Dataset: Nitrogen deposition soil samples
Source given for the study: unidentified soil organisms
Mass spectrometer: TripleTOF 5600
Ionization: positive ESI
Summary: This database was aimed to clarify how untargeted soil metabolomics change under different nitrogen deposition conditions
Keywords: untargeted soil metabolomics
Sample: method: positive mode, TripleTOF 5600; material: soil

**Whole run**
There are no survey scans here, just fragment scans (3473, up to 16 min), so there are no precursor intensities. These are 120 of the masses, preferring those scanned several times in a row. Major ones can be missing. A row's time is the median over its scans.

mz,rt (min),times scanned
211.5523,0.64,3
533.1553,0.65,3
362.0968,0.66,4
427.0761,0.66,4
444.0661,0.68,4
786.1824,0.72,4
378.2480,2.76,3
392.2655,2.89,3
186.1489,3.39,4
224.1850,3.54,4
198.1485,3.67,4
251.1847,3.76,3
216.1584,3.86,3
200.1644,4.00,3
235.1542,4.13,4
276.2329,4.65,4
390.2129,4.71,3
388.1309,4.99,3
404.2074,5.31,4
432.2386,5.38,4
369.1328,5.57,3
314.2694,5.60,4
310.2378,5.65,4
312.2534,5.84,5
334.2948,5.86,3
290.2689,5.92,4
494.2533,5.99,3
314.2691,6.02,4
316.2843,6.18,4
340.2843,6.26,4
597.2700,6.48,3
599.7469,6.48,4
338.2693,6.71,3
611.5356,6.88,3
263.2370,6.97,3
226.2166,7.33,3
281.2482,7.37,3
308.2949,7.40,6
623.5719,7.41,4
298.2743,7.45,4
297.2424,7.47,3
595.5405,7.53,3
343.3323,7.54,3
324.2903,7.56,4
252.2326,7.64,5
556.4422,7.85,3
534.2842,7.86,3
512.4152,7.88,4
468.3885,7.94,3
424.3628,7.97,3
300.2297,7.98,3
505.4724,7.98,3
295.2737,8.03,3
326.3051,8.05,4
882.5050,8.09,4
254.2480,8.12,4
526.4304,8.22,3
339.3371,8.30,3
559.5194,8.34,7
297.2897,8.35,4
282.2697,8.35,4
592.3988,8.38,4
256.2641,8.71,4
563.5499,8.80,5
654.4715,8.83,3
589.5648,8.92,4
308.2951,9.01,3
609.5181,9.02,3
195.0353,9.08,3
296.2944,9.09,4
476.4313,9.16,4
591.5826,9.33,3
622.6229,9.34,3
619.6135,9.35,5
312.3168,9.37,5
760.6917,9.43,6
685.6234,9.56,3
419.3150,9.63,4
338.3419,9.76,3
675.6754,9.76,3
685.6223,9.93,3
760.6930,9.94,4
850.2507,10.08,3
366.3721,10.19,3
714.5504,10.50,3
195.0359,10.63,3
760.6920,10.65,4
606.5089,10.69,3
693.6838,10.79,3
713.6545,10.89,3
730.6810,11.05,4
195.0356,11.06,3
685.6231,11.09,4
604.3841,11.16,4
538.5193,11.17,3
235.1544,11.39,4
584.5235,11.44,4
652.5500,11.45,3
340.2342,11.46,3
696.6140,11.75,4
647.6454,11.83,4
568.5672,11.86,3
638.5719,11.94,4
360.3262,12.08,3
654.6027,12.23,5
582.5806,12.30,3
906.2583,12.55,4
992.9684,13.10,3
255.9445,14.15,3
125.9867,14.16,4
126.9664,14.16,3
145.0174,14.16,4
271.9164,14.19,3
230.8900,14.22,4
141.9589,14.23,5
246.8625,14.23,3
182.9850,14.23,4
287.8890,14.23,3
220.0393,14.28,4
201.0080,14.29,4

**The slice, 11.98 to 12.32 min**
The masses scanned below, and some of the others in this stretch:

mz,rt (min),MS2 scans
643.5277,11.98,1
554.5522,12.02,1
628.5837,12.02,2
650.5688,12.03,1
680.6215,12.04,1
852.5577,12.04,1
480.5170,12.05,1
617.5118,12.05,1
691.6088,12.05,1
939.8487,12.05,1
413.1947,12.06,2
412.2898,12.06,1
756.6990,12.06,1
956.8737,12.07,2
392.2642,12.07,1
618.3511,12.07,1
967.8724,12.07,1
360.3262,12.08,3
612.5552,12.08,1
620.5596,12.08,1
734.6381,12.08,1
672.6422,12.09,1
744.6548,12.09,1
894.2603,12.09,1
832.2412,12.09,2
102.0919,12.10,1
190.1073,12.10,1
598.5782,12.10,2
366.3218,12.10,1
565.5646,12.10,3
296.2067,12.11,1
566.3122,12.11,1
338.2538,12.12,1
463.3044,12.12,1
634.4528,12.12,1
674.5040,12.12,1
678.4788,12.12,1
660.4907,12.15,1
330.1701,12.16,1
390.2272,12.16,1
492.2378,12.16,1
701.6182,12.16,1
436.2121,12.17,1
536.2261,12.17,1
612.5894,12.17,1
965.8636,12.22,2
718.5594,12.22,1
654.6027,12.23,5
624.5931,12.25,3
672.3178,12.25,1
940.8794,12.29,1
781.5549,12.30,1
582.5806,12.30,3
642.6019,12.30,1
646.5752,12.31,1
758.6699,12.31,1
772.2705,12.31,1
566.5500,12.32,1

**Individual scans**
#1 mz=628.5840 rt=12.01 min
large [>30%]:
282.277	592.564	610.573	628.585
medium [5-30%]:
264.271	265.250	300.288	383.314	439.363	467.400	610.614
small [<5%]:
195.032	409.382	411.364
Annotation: Best ion formula, uncertain: C38H78NO5+. This scan alone may not settle the call.

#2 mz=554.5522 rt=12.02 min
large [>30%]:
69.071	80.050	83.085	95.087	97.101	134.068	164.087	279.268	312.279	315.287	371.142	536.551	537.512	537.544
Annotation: Best ion formula, uncertain: C35H72NO3+.

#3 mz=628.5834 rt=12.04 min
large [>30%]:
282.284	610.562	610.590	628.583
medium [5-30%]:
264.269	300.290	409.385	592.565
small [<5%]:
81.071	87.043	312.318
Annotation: Composition C38H78NO5+; not identified further.

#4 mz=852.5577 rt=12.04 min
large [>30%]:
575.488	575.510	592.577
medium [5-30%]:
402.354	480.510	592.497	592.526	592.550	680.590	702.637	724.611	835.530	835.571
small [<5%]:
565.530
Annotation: Best ion formula, uncertain: C43H83NO13P+.
Annotated peaks:
  m/z 835.530 C43H80O13P+ loss of NH3
  m/z 592.526 C37H70NO4+
  m/z 575.488 C33H67O7+

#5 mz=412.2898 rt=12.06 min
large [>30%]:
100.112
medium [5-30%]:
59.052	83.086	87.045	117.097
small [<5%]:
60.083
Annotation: Formula candidates: C19H42NO8+, score 0.47; C23H42NO3S+, score 0.11. Fragments with one fitting formula: 100.112 C6H14N+, 87.045 C4H7O2+, 83.086 C6H11+.

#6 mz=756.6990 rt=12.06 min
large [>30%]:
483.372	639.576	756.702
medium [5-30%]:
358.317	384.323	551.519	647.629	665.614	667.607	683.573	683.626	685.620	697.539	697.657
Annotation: Not annotated.

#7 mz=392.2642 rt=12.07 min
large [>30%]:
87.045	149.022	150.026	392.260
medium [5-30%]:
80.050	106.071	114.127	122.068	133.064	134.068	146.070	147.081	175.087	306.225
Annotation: Fragments with one fitting formula: 87.045 C4H7O2+, 80.050 C5H6N+.

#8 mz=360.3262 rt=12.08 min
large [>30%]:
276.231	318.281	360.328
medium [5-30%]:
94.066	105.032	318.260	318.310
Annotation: Likely formula C24H41NO ([M+H]+, ion C24H42NO+).
Possible structures for C24H41NO [M+H]+ (probability):
  CCCCCCCCCCCC(=O)Nc1c(C(C)C)cccc1C(C)C (in silico) (17%)
  none of these (83%)
Annotated peaks:
  m/z 360.328 C24H42NO+ precursor
  m/z 318.281 C21H36NO+ loss of C3H6
  m/z 276.231 C18H30NO+ loss of C6H12
  m/z 94.066 C6H8N+

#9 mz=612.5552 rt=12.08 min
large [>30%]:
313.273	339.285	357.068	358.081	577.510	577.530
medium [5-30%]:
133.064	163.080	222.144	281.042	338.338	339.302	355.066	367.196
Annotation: Best ion formula, uncertain: C37H74NO5+.

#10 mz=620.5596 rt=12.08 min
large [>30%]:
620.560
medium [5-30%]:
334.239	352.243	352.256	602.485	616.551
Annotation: Composition C37H75NNaO4+; not identified further. This ion alone may not settle the call.

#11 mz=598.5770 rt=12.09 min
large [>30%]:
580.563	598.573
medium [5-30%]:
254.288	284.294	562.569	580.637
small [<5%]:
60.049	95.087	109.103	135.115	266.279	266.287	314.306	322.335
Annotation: Likely formula C37H75NO4 ([M+H]+, ion C37H76NO4+). This scan alone may not settle the call.
Annotated peaks:
  m/z 598.573 C37H76NO4+ precursor
  m/z 580.563 C37H74NO3+ loss of H2O
  m/z 314.306 C19H40NO2+
  m/z 284.294 C18H38NO+

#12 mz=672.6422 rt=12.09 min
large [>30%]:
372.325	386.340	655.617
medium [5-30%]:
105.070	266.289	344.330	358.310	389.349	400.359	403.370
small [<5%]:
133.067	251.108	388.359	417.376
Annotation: Formula candidates: C43H82N3O2+, score 0.74. If C43H82N3O2+: fragment formulas: 655.617 C43H79N2O2+, 403.370 C26H47N2O+, 400.359 C27H46NO+, 386.340 C26H44NO+, 372.325 C25H42NO+, 358.310 C24H40NO+, 105.070 C8H9+. Mass differences fit NH3 to 655.617.

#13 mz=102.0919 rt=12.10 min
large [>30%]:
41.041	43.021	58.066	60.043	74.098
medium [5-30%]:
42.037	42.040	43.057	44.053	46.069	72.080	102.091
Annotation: Composition C5H12NO+; not identified further.

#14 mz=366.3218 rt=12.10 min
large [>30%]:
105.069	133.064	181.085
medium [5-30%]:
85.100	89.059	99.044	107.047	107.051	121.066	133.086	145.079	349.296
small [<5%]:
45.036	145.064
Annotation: Mass differences fit NH3 to 349.296. Fragments with one fitting formula: 133.086 C6H13O3+, 89.059 C4H9O2+.

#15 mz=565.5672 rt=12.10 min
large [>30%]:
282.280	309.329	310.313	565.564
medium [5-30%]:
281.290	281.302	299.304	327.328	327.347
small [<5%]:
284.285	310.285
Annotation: Best ion formula, uncertain: C36H73N2O2+. The call may need more than this one scan.
Possible structures for C36H72N2O2 [M+H]+ (probability):
  N-[2-(hexadecanoylamino)ethyl]octadecanamide, CCCCCCCCCCCCCCCCCC(=O)NCCNC(=O)CCCCCCCCCCCCCCC (11%)
  CCCCCCCCCCCCCCCC(=O)NCCN(CC)C(=O)CCCCCCCCCCCCCCC (in silico) (5%)
  none of these (84%)
Annotated peaks:
  m/z 565.564 C36H73N2O2+ precursor
  m/z 309.329 C20H41N2+
  m/z 299.304 C18H39N2O+
  m/z 282.280 C18H36NO+

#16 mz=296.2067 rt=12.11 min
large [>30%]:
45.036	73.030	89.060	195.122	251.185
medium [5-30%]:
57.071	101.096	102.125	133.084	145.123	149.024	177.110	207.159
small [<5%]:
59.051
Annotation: Likely formula C13H26O6 ([M+NH4]+, ion C13H30NO6+).
Possible structures for C13H26O6 [M+NH4]+ (probability):
  CCCCOCCOCCOCCOCCOC=O (in silico) (22%)
  none of these (78%)
Annotated peaks:
  m/z 251.185 C12H27O5+ loss of CH3NO
  m/z 207.159 C10H23O4+ loss of C3H7NO2
  m/z 195.122 C8H19O5+ loss of C5H11NO
  m/z 145.123 C8H17O2+ loss of C5H13NO4
  m/z 101.096 C6H13O+ loss of C7H17NO5
  m/z 89.060 C4H9O2+
  m/z 57.071 C4H9+

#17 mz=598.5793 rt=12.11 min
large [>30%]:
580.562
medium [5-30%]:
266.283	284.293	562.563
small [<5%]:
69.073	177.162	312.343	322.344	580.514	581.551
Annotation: Best ion formula, uncertain: C37H76NO4+. This scan alone may not settle the call.

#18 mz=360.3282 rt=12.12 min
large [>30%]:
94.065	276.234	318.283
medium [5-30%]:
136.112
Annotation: Likely formula C24H41NO ([M+H]+, ion C24H42NO+). Likely class: Benzene and substituted derivatives.
Possible structures for C24H41NO [M+H]+ (probability):
  CCCCCCCCCCCC(=O)Nc1c(C(C)C)cccc1C(C)C (in silico) (17%)
  none of these (83%)
Annotated peaks:
  m/z 276.234 C18H30NO+ loss of C6H12
  m/z 136.112 C9H14N+
  m/z 94.065 C6H8N+

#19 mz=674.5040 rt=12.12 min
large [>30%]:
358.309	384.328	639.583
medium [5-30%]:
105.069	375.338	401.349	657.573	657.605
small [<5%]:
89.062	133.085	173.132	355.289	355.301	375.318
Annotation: Best ion formula, uncertain: C33H72NO12+. The call may need more than this one scan.

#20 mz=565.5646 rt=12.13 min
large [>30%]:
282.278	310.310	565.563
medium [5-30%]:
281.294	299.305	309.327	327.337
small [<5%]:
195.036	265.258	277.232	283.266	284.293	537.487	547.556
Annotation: Likely N-[2-(hexadecanoylamino)ethyl]octadecanamide, CCCCCCCCCCCCCCCCCC(=O)NCCNC(=O)CCCCCCCCCCCCCCC or a close isomer (C36H72N2O2, [M+H]+). Likely class: Fatty Acyls.
Annotated peaks:
  m/z 565.563 C36H73N2O2+ precursor
  m/z 547.556 C36H71N2O+ loss of H2O
  m/z 327.337 C20H43N2O+
  m/z 310.310 C20H40NO+
  m/z 309.327 C20H41N2+
  m/z 299.305 C18H39N2O+
  m/z 282.278 C18H36NO+
  m/z 281.294 C18H37N2+

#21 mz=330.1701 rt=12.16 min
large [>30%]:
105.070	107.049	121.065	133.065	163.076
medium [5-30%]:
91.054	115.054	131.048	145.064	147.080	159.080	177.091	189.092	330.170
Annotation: C19H20O4, [M+NH4]+: 2,2`-{Methylenebis[(4,1-phenylene)oxymethylene]}bis(oxirane) or an isomer (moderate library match). c1cc(OCC2CO2)ccc1Cc1ccc(OCC2CO2)cc1.
Annotated peaks:
  m/z 330.170 C19H24NO4+ precursor
  m/z 189.092 C12H13O2+ loss of C7H11NO2
  m/z 163.076 C10H11O2+ loss of C9H13NO2
  m/z 159.080 C11H11O+ loss of C8H13NO3
  m/z 147.080 C10H11O+ loss of C9H13NO3
  m/z 145.064 C10H9O+ loss of C9H15NO3
  m/z 133.065 C9H9O+ loss of C10H15NO3
  m/z 121.065 C8H9O+
  m/z 115.054 C9H7+
  m/z 107.049 C7H7O+
  m/z 91.054 C7H7+

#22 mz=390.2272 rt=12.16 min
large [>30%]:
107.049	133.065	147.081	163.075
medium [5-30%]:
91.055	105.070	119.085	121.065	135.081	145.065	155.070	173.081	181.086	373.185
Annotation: Composition C22H32NO5+; not identified further.
Annotated peaks:
  m/z 181.086 C10H13O3+
  m/z 173.081 C8H13O4+
  m/z 163.075 C10H11O2+
  m/z 155.070 C8H11O3+
  m/z 147.081 C10H11O+
  m/z 145.065 C10H9O+
  m/z 135.081 C9H11O+
  m/z 133.065 C9H9O+
  m/z 121.065 C8H9O+
  m/z 119.085 C9H11+
  m/z 107.049 C7H7O+
  m/z 105.070 C8H9+
  m/z 91.055 C7H7+

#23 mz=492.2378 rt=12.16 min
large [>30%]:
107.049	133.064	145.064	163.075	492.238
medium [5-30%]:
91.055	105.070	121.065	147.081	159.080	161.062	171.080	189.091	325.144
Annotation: Likely formula C29H30O6 ([M+NH4]+, ion C29H34NO6+).
Possible structures for C29H30O6 [M+NH4]+ (probability):
  c1ccc(OCC2CO2)c(Cc2cccc(Cc3ccccc3OCC3CO3)c2OCC2CO2)c1 (9%)
  CC(c1ccc(OCC2CO2)cc1)(c1ccc(OCC2CO2)cc1)c1ccc(OCC2CO2)cc1 (6%)
  c1cc(OCC2CO2)ccc1Cc1ccc(Cc2ccc(OCC3CO3)cc2)c(OCC2CO2)c1 (4%)
  none of these (81%)
Annotated peaks:
  m/z 492.238 C29H34NO6+ precursor
  m/z 325.144 C20H21O4+ loss of C9H13NO2
  m/z 189.091 C12H13O2+
  m/z 171.080 C12H11O+
  m/z 163.075 C10H11O2+
  m/z 159.080 C11H11O+
  m/z 147.081 C10H11O+
  m/z 145.064 C10H9O+
  m/z 133.064 C9H9O+
  m/z 121.065 C8H9O+
  m/z 107.049 C7H7O+
  m/z 105.070 C8H9+
  m/z 91.055 C7H7+

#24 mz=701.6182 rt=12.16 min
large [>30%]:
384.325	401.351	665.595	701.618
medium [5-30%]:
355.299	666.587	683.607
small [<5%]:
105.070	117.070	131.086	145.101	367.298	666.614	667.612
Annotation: [M+H]+ of C44H80N2O4; a weak lead is CCCCCCC(O)CCCCCCCCCCC(=O)NCc1cccc(CNC(=O)CCCCCCCCCCC(O)CCCCCC)c1 or something close to it.
Annotated peaks:
  m/z 701.618 C44H81N2O4+ precursor
  m/z 683.607 C44H79N2O3+ loss of H2O
  m/z 666.587 C44H76NO3+ loss of H2O + NH3
  m/z 665.595 C44H77N2O2+ loss of 2 H2O
  m/z 401.351 C26H45N2O+
  m/z 384.325 C26H42NO+
  m/z 355.299 C25H39O+

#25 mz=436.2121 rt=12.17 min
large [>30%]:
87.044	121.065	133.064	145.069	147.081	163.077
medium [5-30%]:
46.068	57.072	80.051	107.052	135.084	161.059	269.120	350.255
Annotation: Fragments with one fitting formula: 121.065 C8H9O+, 87.044 C4H7O2+, 80.051 C5H6N+.

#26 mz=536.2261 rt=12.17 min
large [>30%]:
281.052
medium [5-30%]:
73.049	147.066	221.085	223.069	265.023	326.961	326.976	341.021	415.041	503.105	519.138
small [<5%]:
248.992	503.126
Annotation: Likely siloxane background ion.

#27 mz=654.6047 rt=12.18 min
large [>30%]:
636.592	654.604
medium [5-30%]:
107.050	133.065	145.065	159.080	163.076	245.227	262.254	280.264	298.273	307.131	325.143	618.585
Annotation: Likely the lipid Cer 40:1;O4 (C40H79NO5, [M+H]+). This scan alone may not settle the call.
Annotated peaks:
  m/z 654.604 C40H80NO5+ precursor
  m/z 636.592 C40H78NO4+ loss of H2O
  m/z 618.585 C40H76NO3+ loss of 2 H2O
  m/z 298.273 C18H36NO2+
  m/z 280.264 C18H34NO+
  m/z 262.254 C18H32N+
  m/z 245.227 C18H29+
  m/z 163.076 C10H11O2+
  m/z 159.080 C11H11O+
  m/z 145.065 C10H9O+
  m/z 133.065 C9H9O+

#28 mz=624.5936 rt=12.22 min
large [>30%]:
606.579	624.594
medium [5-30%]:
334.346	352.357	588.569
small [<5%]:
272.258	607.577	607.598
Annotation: Tentatively the lipid Cer 39:1;O3 (C39H77NO4, [M+H]+).
Annotated peaks:
  m/z 624.594 C39H78NO4+ precursor
  m/z 606.579 C39H76NO3+ loss of H2O
  m/z 588.569 C39H74NO2+ loss of 2 H2O
  m/z 352.357 C23H46NO+
  m/z 334.346 C23H44N+
  m/z 272.258 C16H34NO2+

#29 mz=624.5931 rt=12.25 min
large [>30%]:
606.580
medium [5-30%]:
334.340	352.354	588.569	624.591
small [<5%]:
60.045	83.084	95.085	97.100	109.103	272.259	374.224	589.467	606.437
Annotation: Tentatively the lipid Cer 39:1;O3 (C39H77NO4, [M+H]+).
Annotated peaks:
  m/z 624.591 C39H78NO4+ precursor
  m/z 606.580 C39H76NO3+ loss of H2O
  m/z 588.569 C39H74NO2+ loss of 2 H2O

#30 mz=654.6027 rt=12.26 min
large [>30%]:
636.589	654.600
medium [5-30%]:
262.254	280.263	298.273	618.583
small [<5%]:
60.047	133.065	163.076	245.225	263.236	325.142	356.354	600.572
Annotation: Composition C40H80NO5+; not identified further.
Annotated peaks:
  m/z 654.600 C40H80NO5+ precursor
  m/z 636.589 C40H78NO4+ loss of H2O
  m/z 618.583 C40H76NO3+ loss of 2 H2O
  m/z 600.572 C40H74NO2+ loss of 3 H2O
  m/z 298.273 C18H36NO2+
  m/z 280.263 C18H34NO+
  m/z 262.254 C18H32N+

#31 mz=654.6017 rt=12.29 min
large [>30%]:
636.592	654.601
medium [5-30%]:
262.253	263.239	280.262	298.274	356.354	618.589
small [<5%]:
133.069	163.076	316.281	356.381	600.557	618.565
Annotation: Composition C40H80NO5+; not identified further.
Annotated peaks:
  m/z 654.601 C40H80NO5+ precursor
  m/z 636.592 C40H78NO4+ loss of H2O
  m/z 356.354 C22H46NO2+
  m/z 298.274 C18H36NO2+
  m/z 280.262 C18H34NO+
  m/z 263.239 C18H31O+
  m/z 262.253 C18H32N+

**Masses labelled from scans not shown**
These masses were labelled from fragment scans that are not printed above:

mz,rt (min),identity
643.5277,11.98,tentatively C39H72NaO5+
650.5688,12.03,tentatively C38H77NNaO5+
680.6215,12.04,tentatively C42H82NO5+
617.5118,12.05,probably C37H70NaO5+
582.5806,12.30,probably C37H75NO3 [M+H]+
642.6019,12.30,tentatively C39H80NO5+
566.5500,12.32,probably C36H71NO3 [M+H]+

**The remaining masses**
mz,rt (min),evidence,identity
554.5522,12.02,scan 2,tentatively C35H72NO3+
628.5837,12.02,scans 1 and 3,tentatively C38H78NO5+
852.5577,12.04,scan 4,tentatively C43H83NO13P+
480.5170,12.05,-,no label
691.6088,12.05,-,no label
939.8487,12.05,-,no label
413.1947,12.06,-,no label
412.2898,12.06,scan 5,no label
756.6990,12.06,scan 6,no label
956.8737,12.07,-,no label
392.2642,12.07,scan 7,no label
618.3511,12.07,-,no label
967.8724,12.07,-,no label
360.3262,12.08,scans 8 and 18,probably C24H41NO [M+H]+
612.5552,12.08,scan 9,tentatively C37H74NO5+
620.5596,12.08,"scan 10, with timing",probably [M+Na]+ of the molecule that gives 598.5782 (C37H75NO4)
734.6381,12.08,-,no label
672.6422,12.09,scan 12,no label
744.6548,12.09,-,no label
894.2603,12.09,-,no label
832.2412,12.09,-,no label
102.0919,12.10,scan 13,probably C5H12NO+
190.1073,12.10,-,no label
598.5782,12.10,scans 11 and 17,probably C37H75NO4 [M+H]+
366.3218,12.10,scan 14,no label
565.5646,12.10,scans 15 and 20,"likely N-[2-(hexadecanoylamino)ethyl]octadecanamide or an isomer, C36H72N2O2 [M+H]+, usually a lab contaminant"
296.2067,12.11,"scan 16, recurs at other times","probably C13H26O6 [M+NH4]+ (perhaps background, or a peak's tail)"
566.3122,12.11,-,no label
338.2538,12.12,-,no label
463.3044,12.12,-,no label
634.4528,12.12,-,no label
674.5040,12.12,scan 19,tentatively C33H72NO12+
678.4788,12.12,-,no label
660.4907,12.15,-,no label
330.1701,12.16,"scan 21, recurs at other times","tentatively 2,2`-{Methylenebis[(4,1-phenylene)oxymethylene]}bis(oxirane) or an isomer, C19H20O4 [M+NH4]+, usually a lab contaminant (perhaps background, or a peak's tail)"
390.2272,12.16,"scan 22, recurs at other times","C22H32NO5+ (perhaps background, or a peak's tail)"
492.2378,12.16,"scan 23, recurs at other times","probably C29H30O6 [M+NH4]+ (perhaps background, or a peak's tail)"
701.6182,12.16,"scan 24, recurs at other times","tentatively CCCCCCC(O)CCCCCCCCCCC(=O)NCc1cccc(CNC(=O)CCCCCCCCCCC(O)CCCCCC)c1 or an isomer, C44H80N2O4 [M+H]+, usually a lab contaminant (perhaps background, or a peak's tail)"
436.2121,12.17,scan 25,no label
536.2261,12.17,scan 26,probably a siloxane background ion
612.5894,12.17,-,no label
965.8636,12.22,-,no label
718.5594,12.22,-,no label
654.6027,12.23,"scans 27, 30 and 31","likely Cer 40:1;O4, C40H79NO5 [M+H]+"
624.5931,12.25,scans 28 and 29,"tentatively Cer 39:1;O3, C39H77NO4 [M+H]+"
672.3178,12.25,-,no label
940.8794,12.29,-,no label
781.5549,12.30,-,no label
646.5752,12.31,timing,probably [M+Na]+ of the molecule that gives 624.5931 (tentatively Cer 39:1;O3)
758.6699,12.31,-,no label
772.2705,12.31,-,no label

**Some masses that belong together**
- At 12.10 min, 2 masses probably come from one molecule, C37H75NO4: 598.5782 [M+H]+ and 620.5596 [M+Na]+.
- At 12.25 min, 2 masses probably come from one molecule, tentatively Cer 39:1;O3 (C39H77NO4): 624.5931 [M+H]+ and 646.5752 [M+Na]+.